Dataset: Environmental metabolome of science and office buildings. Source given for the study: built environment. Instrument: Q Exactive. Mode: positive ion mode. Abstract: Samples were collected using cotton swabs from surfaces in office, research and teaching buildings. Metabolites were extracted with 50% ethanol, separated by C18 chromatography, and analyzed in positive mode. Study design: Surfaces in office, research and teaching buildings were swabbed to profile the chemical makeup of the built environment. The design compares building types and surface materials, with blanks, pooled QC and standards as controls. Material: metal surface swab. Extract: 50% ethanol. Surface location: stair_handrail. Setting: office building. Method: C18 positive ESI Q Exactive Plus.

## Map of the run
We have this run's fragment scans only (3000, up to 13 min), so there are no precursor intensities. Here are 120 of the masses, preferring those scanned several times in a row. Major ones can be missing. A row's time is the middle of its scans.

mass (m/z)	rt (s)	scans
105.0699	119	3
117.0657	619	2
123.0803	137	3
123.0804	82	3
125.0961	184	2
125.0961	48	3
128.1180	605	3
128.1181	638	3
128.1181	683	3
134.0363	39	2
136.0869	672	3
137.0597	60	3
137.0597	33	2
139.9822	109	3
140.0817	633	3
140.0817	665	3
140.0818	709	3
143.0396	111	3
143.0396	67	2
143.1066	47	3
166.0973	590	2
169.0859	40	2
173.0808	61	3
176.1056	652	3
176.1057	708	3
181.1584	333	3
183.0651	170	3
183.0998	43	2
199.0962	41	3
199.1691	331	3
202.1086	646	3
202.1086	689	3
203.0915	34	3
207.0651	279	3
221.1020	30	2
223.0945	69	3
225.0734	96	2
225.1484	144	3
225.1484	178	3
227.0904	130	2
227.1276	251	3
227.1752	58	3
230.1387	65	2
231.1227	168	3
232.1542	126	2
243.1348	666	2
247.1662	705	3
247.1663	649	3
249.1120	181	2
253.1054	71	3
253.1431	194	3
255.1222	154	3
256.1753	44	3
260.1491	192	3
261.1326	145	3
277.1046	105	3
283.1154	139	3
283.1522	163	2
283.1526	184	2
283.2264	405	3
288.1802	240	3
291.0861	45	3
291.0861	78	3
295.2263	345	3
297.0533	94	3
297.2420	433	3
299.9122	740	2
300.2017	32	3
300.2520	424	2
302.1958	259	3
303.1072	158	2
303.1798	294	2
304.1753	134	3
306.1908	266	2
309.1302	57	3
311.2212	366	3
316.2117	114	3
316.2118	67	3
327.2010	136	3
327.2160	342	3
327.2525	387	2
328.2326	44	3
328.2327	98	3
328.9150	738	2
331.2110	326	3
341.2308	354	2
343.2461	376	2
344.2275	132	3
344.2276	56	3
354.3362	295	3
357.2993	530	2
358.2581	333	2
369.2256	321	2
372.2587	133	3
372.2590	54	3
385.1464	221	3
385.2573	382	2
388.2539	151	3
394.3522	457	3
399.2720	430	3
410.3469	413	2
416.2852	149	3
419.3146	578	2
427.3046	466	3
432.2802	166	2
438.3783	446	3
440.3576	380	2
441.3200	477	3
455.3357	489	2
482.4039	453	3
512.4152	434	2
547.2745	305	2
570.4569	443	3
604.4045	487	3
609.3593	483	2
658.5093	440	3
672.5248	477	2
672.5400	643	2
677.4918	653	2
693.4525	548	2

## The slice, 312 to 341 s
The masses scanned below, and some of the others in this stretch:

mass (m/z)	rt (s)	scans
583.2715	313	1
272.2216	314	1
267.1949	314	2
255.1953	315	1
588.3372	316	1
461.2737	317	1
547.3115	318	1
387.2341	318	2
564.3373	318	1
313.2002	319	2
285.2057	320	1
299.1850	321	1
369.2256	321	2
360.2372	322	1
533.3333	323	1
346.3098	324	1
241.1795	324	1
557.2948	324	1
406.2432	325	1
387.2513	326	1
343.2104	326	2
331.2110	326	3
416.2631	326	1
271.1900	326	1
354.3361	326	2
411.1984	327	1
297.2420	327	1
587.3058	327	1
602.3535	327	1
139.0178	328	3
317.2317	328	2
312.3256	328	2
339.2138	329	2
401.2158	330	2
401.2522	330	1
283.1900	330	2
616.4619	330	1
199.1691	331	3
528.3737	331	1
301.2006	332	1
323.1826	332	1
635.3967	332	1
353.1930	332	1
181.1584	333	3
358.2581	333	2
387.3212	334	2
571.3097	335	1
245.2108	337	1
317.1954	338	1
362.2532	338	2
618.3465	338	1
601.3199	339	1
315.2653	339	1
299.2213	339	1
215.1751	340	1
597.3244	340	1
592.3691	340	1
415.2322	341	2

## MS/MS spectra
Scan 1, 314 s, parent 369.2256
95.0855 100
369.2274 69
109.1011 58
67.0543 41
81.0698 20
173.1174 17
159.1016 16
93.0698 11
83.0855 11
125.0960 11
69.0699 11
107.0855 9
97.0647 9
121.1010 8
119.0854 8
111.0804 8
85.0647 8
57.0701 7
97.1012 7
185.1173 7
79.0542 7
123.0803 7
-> The ion is C20H33O6+.
Peak assignments:
  57.0701: C4H9+
  67.0543: C5H7+
  69.0699: C5H9+
  79.0542: C6H7+
  81.0698: C6H9+
  83.0855: C6H11+
  85.0647: C5H9O+
  93.0698: C7H9+
  95.0855: C7H11+
  97.0647: C6H9O+
  97.1012: C7H13+
  107.0855: C8H11+
  109.1011: C8H13+
  111.0804: C7H11O+
  119.0854: C9H11+
  121.1010: C9H13+
  123.0803: C8H11O+
  125.0960: C8H13O+
  159.1016: C8H15O3+
  173.1174: C9H17O3+
  185.1173: C10H17O3+
  369.2274: C20H33O6+ (precursor)

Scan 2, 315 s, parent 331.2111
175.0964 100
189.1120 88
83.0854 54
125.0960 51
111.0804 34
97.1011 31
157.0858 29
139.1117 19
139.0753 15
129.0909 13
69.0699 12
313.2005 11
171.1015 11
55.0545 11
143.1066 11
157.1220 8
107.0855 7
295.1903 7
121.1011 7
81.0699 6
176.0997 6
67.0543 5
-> The ion is C17H31O6+.
Peak assignments:
  55.0545: C4H7+
  67.0543: C5H7+
  69.0699: C5H9+
  81.0699: C6H9+
  83.0854: C6H11+
  97.1011: C7H13+
  107.0855: C8H11+
  111.0804: C7H11O+
  121.1011: C9H13+
  125.0960: C8H13O+
  129.0909: C7H13O2+
  139.0753: C8H11O2+
  139.1117: C9H15O+
  143.1066: C8H15O2+
  157.0858: C8H13O3+
  157.1220: C9H17O2+
  171.1015: C9H15O3+
  175.0964: C8H15O4+
  189.1120: C9H17O4+
  295.1903: C17H27O4+ (loss of 2 H2O)
  313.2005: C17H29O5+ (loss of H2O)

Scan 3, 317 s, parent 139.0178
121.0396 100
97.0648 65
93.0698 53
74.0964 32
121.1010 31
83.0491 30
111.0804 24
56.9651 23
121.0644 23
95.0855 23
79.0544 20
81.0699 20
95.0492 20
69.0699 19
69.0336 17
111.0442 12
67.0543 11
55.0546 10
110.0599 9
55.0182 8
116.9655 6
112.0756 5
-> Fragments with one fitting formula: 55.0546 C4H7+. No formula scored well. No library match.

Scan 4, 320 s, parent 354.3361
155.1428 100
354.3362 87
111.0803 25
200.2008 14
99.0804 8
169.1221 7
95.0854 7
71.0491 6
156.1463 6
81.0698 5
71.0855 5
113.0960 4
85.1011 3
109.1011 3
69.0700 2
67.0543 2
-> Tentative composition C22H44NO2+.
Peak assignments:
  71.0491: C4H7O+
  71.0855: C5H11+
  81.0698: C6H9+
  95.0854: C7H11+
  99.0804: C6H11O+
  111.0803: C7H11O+
  113.0960: C7H13O+
  155.1428: C10H19O+
  169.1221: C10H17O2+
  200.2008: C12H26NO+
  354.3362: C22H44NO2+ (precursor)

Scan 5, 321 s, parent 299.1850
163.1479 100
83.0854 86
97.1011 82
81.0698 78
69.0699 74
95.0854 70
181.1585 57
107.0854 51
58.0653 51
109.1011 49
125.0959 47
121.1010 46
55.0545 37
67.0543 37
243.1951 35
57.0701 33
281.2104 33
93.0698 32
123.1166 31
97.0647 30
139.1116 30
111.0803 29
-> Tentative composition C16H27O5+.
Peak assignments:
  55.0545: C4H7+
  57.0701: C4H9+
  67.0543: C5H7+
  69.0699: C5H9+
  81.0698: C6H9+
  83.0854: C6H11+
  93.0698: C7H9+
  95.0854: C7H11+
  97.0647: C6H9O+
  97.1011: C7H13+
  107.0854: C8H11+
  109.1011: C8H13+
  111.0803: C7H11O+
  121.1010: C9H13+
  123.1166: C9H15+
  125.0959: C8H13O+
  139.1116: C9H15O+
  163.1479: C12H19+
  181.1585: C12H21O+
  243.1951: C14H27O3+ (loss of C2O2)

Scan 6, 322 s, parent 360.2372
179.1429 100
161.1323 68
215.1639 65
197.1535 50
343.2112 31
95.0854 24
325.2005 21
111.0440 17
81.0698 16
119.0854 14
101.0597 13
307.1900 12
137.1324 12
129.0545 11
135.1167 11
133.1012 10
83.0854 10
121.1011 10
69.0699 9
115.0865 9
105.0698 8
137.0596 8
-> C18H34NO6+; most likely C18H30O6 as [M+NH4]+. No structure assigned.
Peak assignments:
  69.0699: C5H9+
  81.0698: C6H9+
  83.0854: C6H11+
  95.0854: C7H11+
  101.0597: C5H9O2+
  105.0698: C8H9+
  111.0440: C6H7O2+
  119.0854: C9H11+
  121.1011: C9H13+
  129.0545: C6H9O3+
  133.1012: C10H13+
  135.1167: C10H15+
  137.0596: C8H9O2+
  137.1324: C10H17+
  161.1323: C12H17+
  179.1429: C12H19O+
  197.1535: C12H21O2+
  215.1639: C12H23O3+
  307.1900: C18H27O4+ (loss of 2 H2O + NH3)
  325.2005: C18H29O5+ (loss of H2O + NH3)
  343.2112: C18H31O6+ (loss of NH3)

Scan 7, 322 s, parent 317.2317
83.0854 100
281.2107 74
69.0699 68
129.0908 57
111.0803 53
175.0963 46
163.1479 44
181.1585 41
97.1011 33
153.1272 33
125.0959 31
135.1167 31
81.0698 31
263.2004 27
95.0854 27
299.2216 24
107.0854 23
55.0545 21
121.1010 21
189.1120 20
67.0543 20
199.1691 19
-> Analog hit: 16-hydroxypalmitic acid | O=C(O)CCCCCCCCCCCCCCCO | [M+H]+ | delta +43.9898 | +CO2. That gives C17H32O5 ([M+H]+). Suggests a carboxyl group added. The formula is firmer than the structure.
Peak assignments:
  55.0545: C4H7+
  67.0543: C5H7+
  69.0699: C5H9+
  81.0698: C6H9+
  83.0854: C6H11+
  95.0854: C7H11+
  97.1011: C7H13+
  107.0854: C8H11+
  111.0803: C7H11O+
  121.1010: C9H13+
  125.0959: C8H13O+
  129.0908: C7H13O2+
  135.1167: C10H15+
  153.1272: C10H17O+
  163.1479: C12H19+
  181.1585: C12H21O+
  199.1691: C12H23O2+
  263.2004: C17H27O2+ (loss of 3 H2O)
  281.2107: C17H29O3+ (loss of 2 H2O)
  299.2216: C17H31O4+ (loss of H2O)

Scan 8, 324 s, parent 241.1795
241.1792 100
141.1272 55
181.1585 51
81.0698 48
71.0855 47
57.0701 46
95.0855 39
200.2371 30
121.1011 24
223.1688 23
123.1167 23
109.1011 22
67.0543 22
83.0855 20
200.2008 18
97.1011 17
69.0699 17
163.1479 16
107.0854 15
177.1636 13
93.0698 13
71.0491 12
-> The ion is C14H25O3+.
Peak assignments:
  57.0701: C4H9+
  67.0543: C5H7+
  69.0699: C5H9+
  71.0491: C4H7O+
  71.0855: C5H11+
  81.0698: C6H9+
  83.0855: C6H11+
  93.0698: C7H9+
  95.0855: C7H11+
  97.1011: C7H13+
  107.0854: C8H11+
  109.1011: C8H13+
  121.1011: C9H13+
  123.1167: C9H15+
  141.1272: C9H17O+
  163.1479: C12H19+ (loss of C2H6O3)
  177.1636: C13H21+ (loss of CH2O2 + H2O)
  181.1585: C12H21O+ (loss of C2H4O2)
  223.1688: C14H23O2+ (loss of H2O)
  241.1792: C14H25O3+ (precursor)
Possible structures for C14H26O4 [M+H-H2O]+ (probability):
  CCCCCCCCC(=O)CCC(O)CC(=O)O (in silico) (9%)
  6-hydroxy-4-oxotetradecanoic acid, CCCCCCCCC(O)CC(=O)CCC(=O)O (4%)
  not listed (87%)

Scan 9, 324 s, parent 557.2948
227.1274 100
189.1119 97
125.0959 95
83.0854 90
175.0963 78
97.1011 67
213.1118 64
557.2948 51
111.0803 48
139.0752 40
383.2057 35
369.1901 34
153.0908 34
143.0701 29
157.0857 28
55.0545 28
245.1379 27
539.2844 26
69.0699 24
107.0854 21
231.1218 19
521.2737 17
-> The ion is C28H45O11+.
Peak assignments:
  55.0545: C4H7+
  69.0699: C5H9+
  83.0854: C6H11+
  97.1011: C7H13+
  107.0854: C8H11+
  111.0803: C7H11O+
  125.0959: C8H13O+
  139.0752: C8H11O2+
  143.0701: C7H11O3+
  153.0908: C9H13O2+
  157.0857: C8H13O3+
  175.0963: C8H15O4+
  189.1119: C9H17O4+
  213.1118: C11H17O4+
  227.1274: C12H19O4+
  231.1218: C11H19O5+
  245.1379: C12H21O5+
  369.1901: C19H29O7+
  383.2057: C20H31O7+
  521.2737: C28H41O9+ (loss of 2 H2O)
  539.2844: C28H43O10+ (loss of H2O)
  557.2948: C28H45O11+ (precursor)

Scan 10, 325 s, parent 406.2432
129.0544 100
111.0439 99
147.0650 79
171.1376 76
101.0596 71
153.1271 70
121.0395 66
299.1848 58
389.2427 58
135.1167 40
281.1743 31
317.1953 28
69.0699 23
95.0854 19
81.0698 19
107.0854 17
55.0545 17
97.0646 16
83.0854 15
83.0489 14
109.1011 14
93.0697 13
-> C19H36NO8+; most likely C19H32O8 as [M+NH4]+. No structure assigned.
Peak assignments:
  55.0545: C4H7+
  69.0699: C5H9+
  81.0698: C6H9+
  83.0489: C5H7O+
  83.0854: C6H11+
  93.0697: C7H9+
  95.0854: C7H11+
  97.0646: C6H9O+
  101.0596: C5H9O2+
  107.0854: C8H11+
  109.1011: C8H13+
  111.0439: C6H7O2+
  129.0544: C6H9O3+
  135.1167: C10H15+
  147.0650: C6H11O4+
  153.1271: C10H17O+
  171.1376: C10H19O2+
  281.1743: C16H25O4+
  299.1848: C16H27O5+
  317.1953: C16H29O6+ (loss of C3H7NO2)

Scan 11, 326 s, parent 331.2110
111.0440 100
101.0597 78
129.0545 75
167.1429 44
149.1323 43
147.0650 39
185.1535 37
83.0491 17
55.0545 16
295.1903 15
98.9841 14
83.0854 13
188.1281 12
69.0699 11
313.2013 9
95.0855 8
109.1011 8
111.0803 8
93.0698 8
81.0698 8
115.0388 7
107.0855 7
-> C17H31O6+; most likely C17H30O6 as [M+H]+. No structure assigned.
Peak assignments:
  55.0545: C4H7+
  69.0699: C5H9+
  81.0698: C6H9+
  83.0491: C5H7O+
  83.0854: C6H11+
  93.0698: C7H9+
  95.0855: C7H11+
  101.0597: C5H9O2+
  107.0855: C8H11+
  109.1011: C8H13+
  111.0440: C6H7O2+
  111.0803: C7H11O+
  115.0388: C5H7O3+
  129.0545: C6H9O3+
  147.0650: C6H11O4+
  149.1323: C11H17+
  167.1429: C11H19O+
  185.1535: C11H21O2+
  295.1903: C17H27O4+ (loss of 2 H2O)
  313.2013: C17H29O5+ (loss of H2O)
Possible structures for C17H30O6 [M+H]+ (probability):
  O=C(O)CCCCCCCCCCOC(=O)CCCCC(=O)O (in silico) (8%)
  CCCCCCCCC(CC(=O)O)OC(=O)CCCCC(=O)O (in silico) (3%)
  not listed (89%)

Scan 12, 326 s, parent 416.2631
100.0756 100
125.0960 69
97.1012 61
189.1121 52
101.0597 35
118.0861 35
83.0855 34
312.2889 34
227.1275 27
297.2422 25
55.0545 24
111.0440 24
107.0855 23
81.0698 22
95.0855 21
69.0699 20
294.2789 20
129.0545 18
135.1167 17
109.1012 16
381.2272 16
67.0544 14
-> C21H38NO7+; most likely C21H37NO7 as [M+H]+. No structure assigned. A better scan would help confirm this.
Peak assignments:
  55.0545: C4H7+
  67.0544: C5H7+
  69.0699: C5H9+
  81.0698: C6H9+
  83.0855: C6H11+
  95.0855: C7H11+
  97.1012: C7H13+
  100.0756: C5H10NO+
  101.0597: C5H9O2+
  107.0855: C8H11+
  109.1012: C8H13+
  111.0440: C6H7O2+
  118.0861: C5H12NO2+
  125.0960: C8H13O+
  129.0545: C6H9O3+
  135.1167: C10H15+
  189.1121: C9H17O4+
  227.1275: C12H19O4+
  294.2789: C19H36NO+
  297.2422: C18H33O3+
  381.2272: C21H33O6+ (loss of H2O + NH3)

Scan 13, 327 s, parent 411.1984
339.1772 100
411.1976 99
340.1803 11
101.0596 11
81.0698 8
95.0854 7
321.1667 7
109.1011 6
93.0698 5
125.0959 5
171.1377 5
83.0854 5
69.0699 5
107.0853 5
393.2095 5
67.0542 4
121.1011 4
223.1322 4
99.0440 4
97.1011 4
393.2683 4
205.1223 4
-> Comes out with scan 10, and the two masses fit one molecule, C19H32O8, as [M+NH4]+ there and [M+Na]+ here. That would make the ion C19H32NaO8+.
Peak assignments:
  67.0542: C5H7+
  69.0699: C5H9+
  81.0698: C6H9+
  83.0854: C6H11+
  93.0698: C7H9+
  95.0854: C7H11+
  99.0440: C5H7O2+
  101.0596: C5H9O2+
  107.0853: C8H11+
  109.1011: C8H13+
  121.1011: C9H13+
  125.0959: C8H13O+
  171.1377: C10H19O2+
  223.1322: C13H19O3+
  321.1667: C16H26NaO5+ (loss of C3H6O3)
  339.1772: C16H28NaO6+ (loss of C3H4O2)
  411.1976: C19H32NaO8+ (precursor)

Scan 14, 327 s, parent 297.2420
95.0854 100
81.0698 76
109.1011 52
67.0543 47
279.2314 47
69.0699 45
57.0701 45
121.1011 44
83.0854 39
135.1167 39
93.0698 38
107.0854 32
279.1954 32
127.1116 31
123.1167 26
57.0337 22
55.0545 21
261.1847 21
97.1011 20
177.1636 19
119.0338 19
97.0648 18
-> The ion is C18H33O3+.
Peak assignments:
  55.0545: C4H7+
  57.0337: C3H5O+
  57.0701: C4H9+
  67.0543: C5H7+
  69.0699: C5H9+
  81.0698: C6H9+
  83.0854: C6H11+
  93.0698: C7H9+
  95.0854: C7H11+
  97.0648: C6H9O+
  97.1011: C7H13+
  107.0854: C8H11+
  109.1011: C8H13+
  121.1011: C9H13+
  123.1167: C9H15+
  127.1116: C8H15O+
  135.1167: C10H15+
  177.1636: C13H21+
  279.2314: C18H31O2+ (loss of H2O)

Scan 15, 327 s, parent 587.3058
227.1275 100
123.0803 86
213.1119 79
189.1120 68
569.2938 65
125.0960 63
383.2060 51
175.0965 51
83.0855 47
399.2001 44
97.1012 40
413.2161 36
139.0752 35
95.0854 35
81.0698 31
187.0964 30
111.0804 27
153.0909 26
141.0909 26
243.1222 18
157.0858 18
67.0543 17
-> The ion is C29H47O12+.
Peak assignments:
  67.0543: C5H7+
  81.0698: C6H9+
  83.0855: C6H11+
  95.0854: C7H11+
  97.1012: C7H13+
  111.0804: C7H11O+
  123.0803: C8H11O+
  125.0960: C8H13O+
  139.0752: C8H11O2+
  141.0909: C8H13O2+
  153.0909: C9H13O2+
  157.0858: C8H13O3+
  175.0965: C8H15O4+
  187.0964: C9H15O4+
  189.1120: C9H17O4+
  213.1119: C11H17O4+
  227.1275: C12H19O4+
  243.1222: C12H19O5+
  383.2060: C20H31O7+
  399.2001: C20H31O8+
  413.2161: C21H33O8+
  569.2938: C29H45O11+ (loss of H2O)

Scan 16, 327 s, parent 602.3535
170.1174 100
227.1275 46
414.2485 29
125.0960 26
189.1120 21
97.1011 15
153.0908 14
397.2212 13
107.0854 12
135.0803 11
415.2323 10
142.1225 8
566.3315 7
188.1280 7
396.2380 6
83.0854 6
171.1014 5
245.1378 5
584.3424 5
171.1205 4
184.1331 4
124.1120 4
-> Tentative composition C30H52NO11+.
Peak assignments:
  83.0854: C6H11+
  97.1011: C7H13+
  107.0854: C8H11+
  125.0960: C8H13O+
  135.0803: C9H11O+
  142.1225: C8H16NO+
  153.0908: C9H13O2+
  170.1174: C9H16NO2+
  171.1014: C9H15O3+
  184.1331: C10H18NO2+
  188.1280: C9H18NO3+
  189.1120: C9H17O4+
  227.1275: C12H19O4+
  245.1378: C12H21O5+
  396.2380: C21H34NO6+
  397.2212: C21H33O7+
  414.2485: C21H36NO7+
  415.2323: C21H35O8+
  566.3315: C30H48NO9+ (loss of 2 H2O)
  584.3424: C30H50NO10+ (loss of H2O)

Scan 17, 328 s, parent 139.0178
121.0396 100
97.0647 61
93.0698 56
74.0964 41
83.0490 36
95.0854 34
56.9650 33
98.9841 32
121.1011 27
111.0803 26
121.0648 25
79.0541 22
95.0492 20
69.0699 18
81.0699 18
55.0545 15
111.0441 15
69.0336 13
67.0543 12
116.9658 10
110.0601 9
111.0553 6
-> Fragments with one fitting formula: 55.0545 C4H7+. No formula scored well. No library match.

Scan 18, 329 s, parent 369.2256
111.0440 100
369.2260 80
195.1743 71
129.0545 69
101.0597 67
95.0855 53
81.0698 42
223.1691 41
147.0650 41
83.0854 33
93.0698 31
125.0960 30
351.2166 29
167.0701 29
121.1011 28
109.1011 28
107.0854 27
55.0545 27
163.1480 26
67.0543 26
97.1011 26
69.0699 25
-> Tentative composition C20H33O6+.
Peak assignments:
  55.0545: C4H7+
  67.0543: C5H7+
  69.0699: C5H9+
  81.0698: C6H9+
  83.0854: C6H11+
  93.0698: C7H9+
  95.0855: C7H11+
  97.1011: C7H13+
  101.0597: C5H9O2+
  107.0854: C8H11+
  109.1011: C8H13+
  111.0440: C6H7O2+
  121.1011: C9H13+
  125.0960: C8H13O+
  129.0545: C6H9O3+
  147.0650: C6H11O4+
  163.1480: C12H19+
  167.0701: C9H11O3+
  195.1743: C13H23O+
  223.1691: C14H23O2+
  351.2166: C20H31O5+ (loss of H2O)
  369.2260: C20H33O6+ (precursor)

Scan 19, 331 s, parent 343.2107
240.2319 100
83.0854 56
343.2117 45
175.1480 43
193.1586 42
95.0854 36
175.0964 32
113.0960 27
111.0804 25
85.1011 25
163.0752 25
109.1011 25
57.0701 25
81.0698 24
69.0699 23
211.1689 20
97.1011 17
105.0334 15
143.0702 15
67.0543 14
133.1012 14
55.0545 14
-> Comes out with scan 6, and the two masses fit one molecule, C18H30O6, as [M+NH4]+ there and [M+H]+ here. So this ion is probably C18H31O6+.
Peak assignments:
  55.0545: C4H7+
  57.0701: C4H9+
  67.0543: C5H7+
  69.0699: C5H9+
  81.0698: C6H9+
  83.0854: C6H11+
  85.1011: C6H13+
  95.0854: C7H11+
  97.1011: C7H13+
  105.0334: C7H5O+
  109.1011: C8H13+
  111.0804: C7H11O+
  113.0960: C7H13O+
  133.1012: C10H13+
  143.0702: C7H11O3+
  163.0752: C10H11O2+
  175.0964: C8H15O4+
  175.1480: C13H19+
  193.1586: C13H21O+
  211.1689: C13H23O2+
  343.2117: C18H31O6+ (precursor)

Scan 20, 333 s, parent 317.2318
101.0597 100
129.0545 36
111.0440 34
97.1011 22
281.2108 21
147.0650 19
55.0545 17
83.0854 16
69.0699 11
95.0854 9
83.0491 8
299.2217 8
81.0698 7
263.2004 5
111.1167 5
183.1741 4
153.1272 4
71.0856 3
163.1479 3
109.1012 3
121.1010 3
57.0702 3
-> C17H33O5+; most likely C17H32O5 as [M+H]+. No structure assigned.
Peak assignments:
  55.0545: C4H7+
  69.0699: C5H9+
  81.0698: C6H9+
  83.0491: C5H7O+
  83.0854: C6H11+
  95.0854: C7H11+
  97.1011: C7H13+
  101.0597: C5H9O2+
  111.0440: C6H7O2+
  111.1167: C8H15+
  129.0545: C6H9O3+
  147.0650: C6H11O4+
  263.2004: C17H27O2+ (loss of 3 H2O)
  281.2108: C17H29O3+ (loss of 2 H2O)
  299.2217: C17H31O4+ (loss of H2O)

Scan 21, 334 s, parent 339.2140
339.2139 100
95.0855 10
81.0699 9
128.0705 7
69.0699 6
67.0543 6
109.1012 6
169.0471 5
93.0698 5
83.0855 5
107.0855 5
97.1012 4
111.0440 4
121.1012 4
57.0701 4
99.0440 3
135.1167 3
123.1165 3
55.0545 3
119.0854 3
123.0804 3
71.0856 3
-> Elutes with scan 7, and the two masses fit one molecule, C17H32O5, as [M+H]+ there and [M+Na]+ here. So this ion is probably C17H32NaO5+.
Peak assignments:
  55.0545: C4H7+
  57.0701: C4H9+
  67.0543: C5H7+
  69.0699: C5H9+
  71.0856: C5H11+
  81.0699: C6H9+
  83.0855: C6H11+
  93.0698: C7H9+
  95.0855: C7H11+
  97.1012: C7H13+
  99.0440: C5H7O2+
  107.0855: C8H11+
  109.1012: C8H13+
  111.0440: C6H7O2+
  119.0854: C9H11+
  121.1012: C9H13+
  123.0804: C8H11O+
  123.1165: C9H15+
  135.1167: C10H15+
  169.0471: C6H10NaO4+
  339.2139: C17H32NaO5+ (precursor)

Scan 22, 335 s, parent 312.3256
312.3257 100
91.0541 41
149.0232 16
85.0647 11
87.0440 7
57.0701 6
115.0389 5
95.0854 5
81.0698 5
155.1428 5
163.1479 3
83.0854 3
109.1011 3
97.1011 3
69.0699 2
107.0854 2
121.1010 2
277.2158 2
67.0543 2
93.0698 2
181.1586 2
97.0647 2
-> Tentative composition C20H42NO+. A better scan would help confirm this.

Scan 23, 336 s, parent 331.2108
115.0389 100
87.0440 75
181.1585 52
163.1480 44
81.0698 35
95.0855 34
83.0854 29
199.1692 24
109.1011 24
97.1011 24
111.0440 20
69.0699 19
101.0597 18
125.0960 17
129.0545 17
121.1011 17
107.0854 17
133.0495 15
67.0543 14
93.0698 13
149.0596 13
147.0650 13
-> C17H31O6+; most likely C17H30O6 as [M+H]+. No structure assigned.
Peak assignments:
  67.0543: C5H7+
  69.0699: C5H9+
  81.0698: C6H9+
  83.0854: C6H11+
  87.0440: C4H7O2+
  93.0698: C7H9+
  95.0855: C7H11+
  97.1011: C7H13+
  101.0597: C5H9O2+
  107.0854: C8H11+
  109.1011: C8H13+
  111.0440: C6H7O2+
  115.0389: C5H7O3+
  121.1011: C9H13+
  125.0960: C8H13O+
  129.0545: C6H9O3+
  133.0495: C5H9O4+
  147.0650: C6H11O4+
  149.0596: C9H9O2+
  163.1480: C12H19+
  181.1585: C12H21O+
  199.1692: C12H23O2+

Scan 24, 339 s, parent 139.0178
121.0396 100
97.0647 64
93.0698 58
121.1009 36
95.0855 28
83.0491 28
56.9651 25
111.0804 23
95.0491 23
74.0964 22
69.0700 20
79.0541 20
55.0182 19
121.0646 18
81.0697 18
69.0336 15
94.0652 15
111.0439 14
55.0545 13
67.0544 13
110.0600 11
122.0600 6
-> Fragments with one fitting formula: 55.0545 C4H7+. No formula scored well. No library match.

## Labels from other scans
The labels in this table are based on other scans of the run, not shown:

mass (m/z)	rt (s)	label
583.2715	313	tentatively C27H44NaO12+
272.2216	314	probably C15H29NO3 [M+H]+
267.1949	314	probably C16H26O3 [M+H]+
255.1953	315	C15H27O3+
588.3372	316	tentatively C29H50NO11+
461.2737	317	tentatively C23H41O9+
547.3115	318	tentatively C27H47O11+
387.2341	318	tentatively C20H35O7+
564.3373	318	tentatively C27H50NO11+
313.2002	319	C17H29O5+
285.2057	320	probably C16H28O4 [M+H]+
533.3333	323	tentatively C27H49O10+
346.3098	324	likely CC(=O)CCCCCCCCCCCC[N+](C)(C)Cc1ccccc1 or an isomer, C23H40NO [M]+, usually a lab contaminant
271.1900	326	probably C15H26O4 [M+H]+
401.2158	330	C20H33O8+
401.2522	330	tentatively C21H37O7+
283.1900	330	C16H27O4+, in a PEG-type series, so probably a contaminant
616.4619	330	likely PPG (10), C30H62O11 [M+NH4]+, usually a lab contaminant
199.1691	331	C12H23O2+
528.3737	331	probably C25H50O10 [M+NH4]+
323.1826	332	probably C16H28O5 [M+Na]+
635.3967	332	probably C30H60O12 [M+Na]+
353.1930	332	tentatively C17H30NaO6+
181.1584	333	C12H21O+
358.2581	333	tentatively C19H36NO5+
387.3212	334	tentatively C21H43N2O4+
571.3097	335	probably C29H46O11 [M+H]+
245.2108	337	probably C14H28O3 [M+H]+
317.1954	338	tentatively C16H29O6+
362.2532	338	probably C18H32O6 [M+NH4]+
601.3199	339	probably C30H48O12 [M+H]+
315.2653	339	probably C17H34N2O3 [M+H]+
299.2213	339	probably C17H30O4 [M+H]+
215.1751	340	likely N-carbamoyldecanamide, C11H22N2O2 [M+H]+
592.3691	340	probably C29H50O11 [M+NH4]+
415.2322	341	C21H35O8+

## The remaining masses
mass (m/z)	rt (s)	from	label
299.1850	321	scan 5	tentatively C16H27O5+
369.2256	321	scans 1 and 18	C20H33O6+
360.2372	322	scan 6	probably C18H30O6 [M+NH4]+
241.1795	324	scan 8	C14H25O3+
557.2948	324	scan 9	C28H45O11+
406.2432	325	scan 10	probably C19H32O8 [M+NH4]+
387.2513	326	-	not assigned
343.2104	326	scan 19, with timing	probably [M+H]+ of the molecule that gives 360.2372 (C18H30O6)
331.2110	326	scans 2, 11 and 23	probably C17H30O6 [M+H]+
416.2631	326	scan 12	probably C21H37NO7 [M+H]+
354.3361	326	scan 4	tentatively C22H44NO2+
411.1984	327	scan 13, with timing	probably [M+Na]+ of the molecule that gives 406.2432 (C19H32O8)
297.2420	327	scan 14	C18H33O3+
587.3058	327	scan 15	C29H47O12+
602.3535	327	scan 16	tentatively C30H52NO11+
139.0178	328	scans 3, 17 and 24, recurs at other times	not assigned (perhaps background, or a peak's tail)
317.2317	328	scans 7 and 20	probably C17H32O5 [M+H]+
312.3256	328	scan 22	tentatively C20H42NO+
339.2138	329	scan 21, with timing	probably [M+Na]+ of the molecule that gives 317.2317 (C17H32O5)
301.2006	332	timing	probably [M+H]+ of the molecule that gives 323.1826 (C16H28O5)
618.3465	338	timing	probably [M+NH4]+ of the molecule that gives 601.3199 (C30H48O12)
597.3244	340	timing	probably [M+Na]+ of the molecule that gives 592.3691 (C29H50O11)

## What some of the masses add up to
- At 322 s, 2 masses probably come from one molecule, C18H30O6: 360.2372 [M+NH4]+ and 343.2104 [M+H]+.
- At 325 s, 2 masses probably come from one molecule, C19H32O8: 406.2432 [M+NH4]+ and 411.1984 [M+Na]+.
- At 328 s, 2 masses probably come from one molecule, C17H32O5: 317.2317 [M+H]+ and 339.2138 [M+Na]+.
- At 332 s, 2 masses probably come from one molecule, C16H28O5: 323.1826 [M+Na]+ and 301.2006 [M+H]+.
- At 339 s, 2 masses probably come from one molecule, C30H48O12: 601.3199 [M+H]+ and 618.3465 [M+NH4]+.
- At 340 s, 2 masses probably come from one molecule, C29H50O11: 592.3691 [M+NH4]+ and 597.3244 [M+Na]+.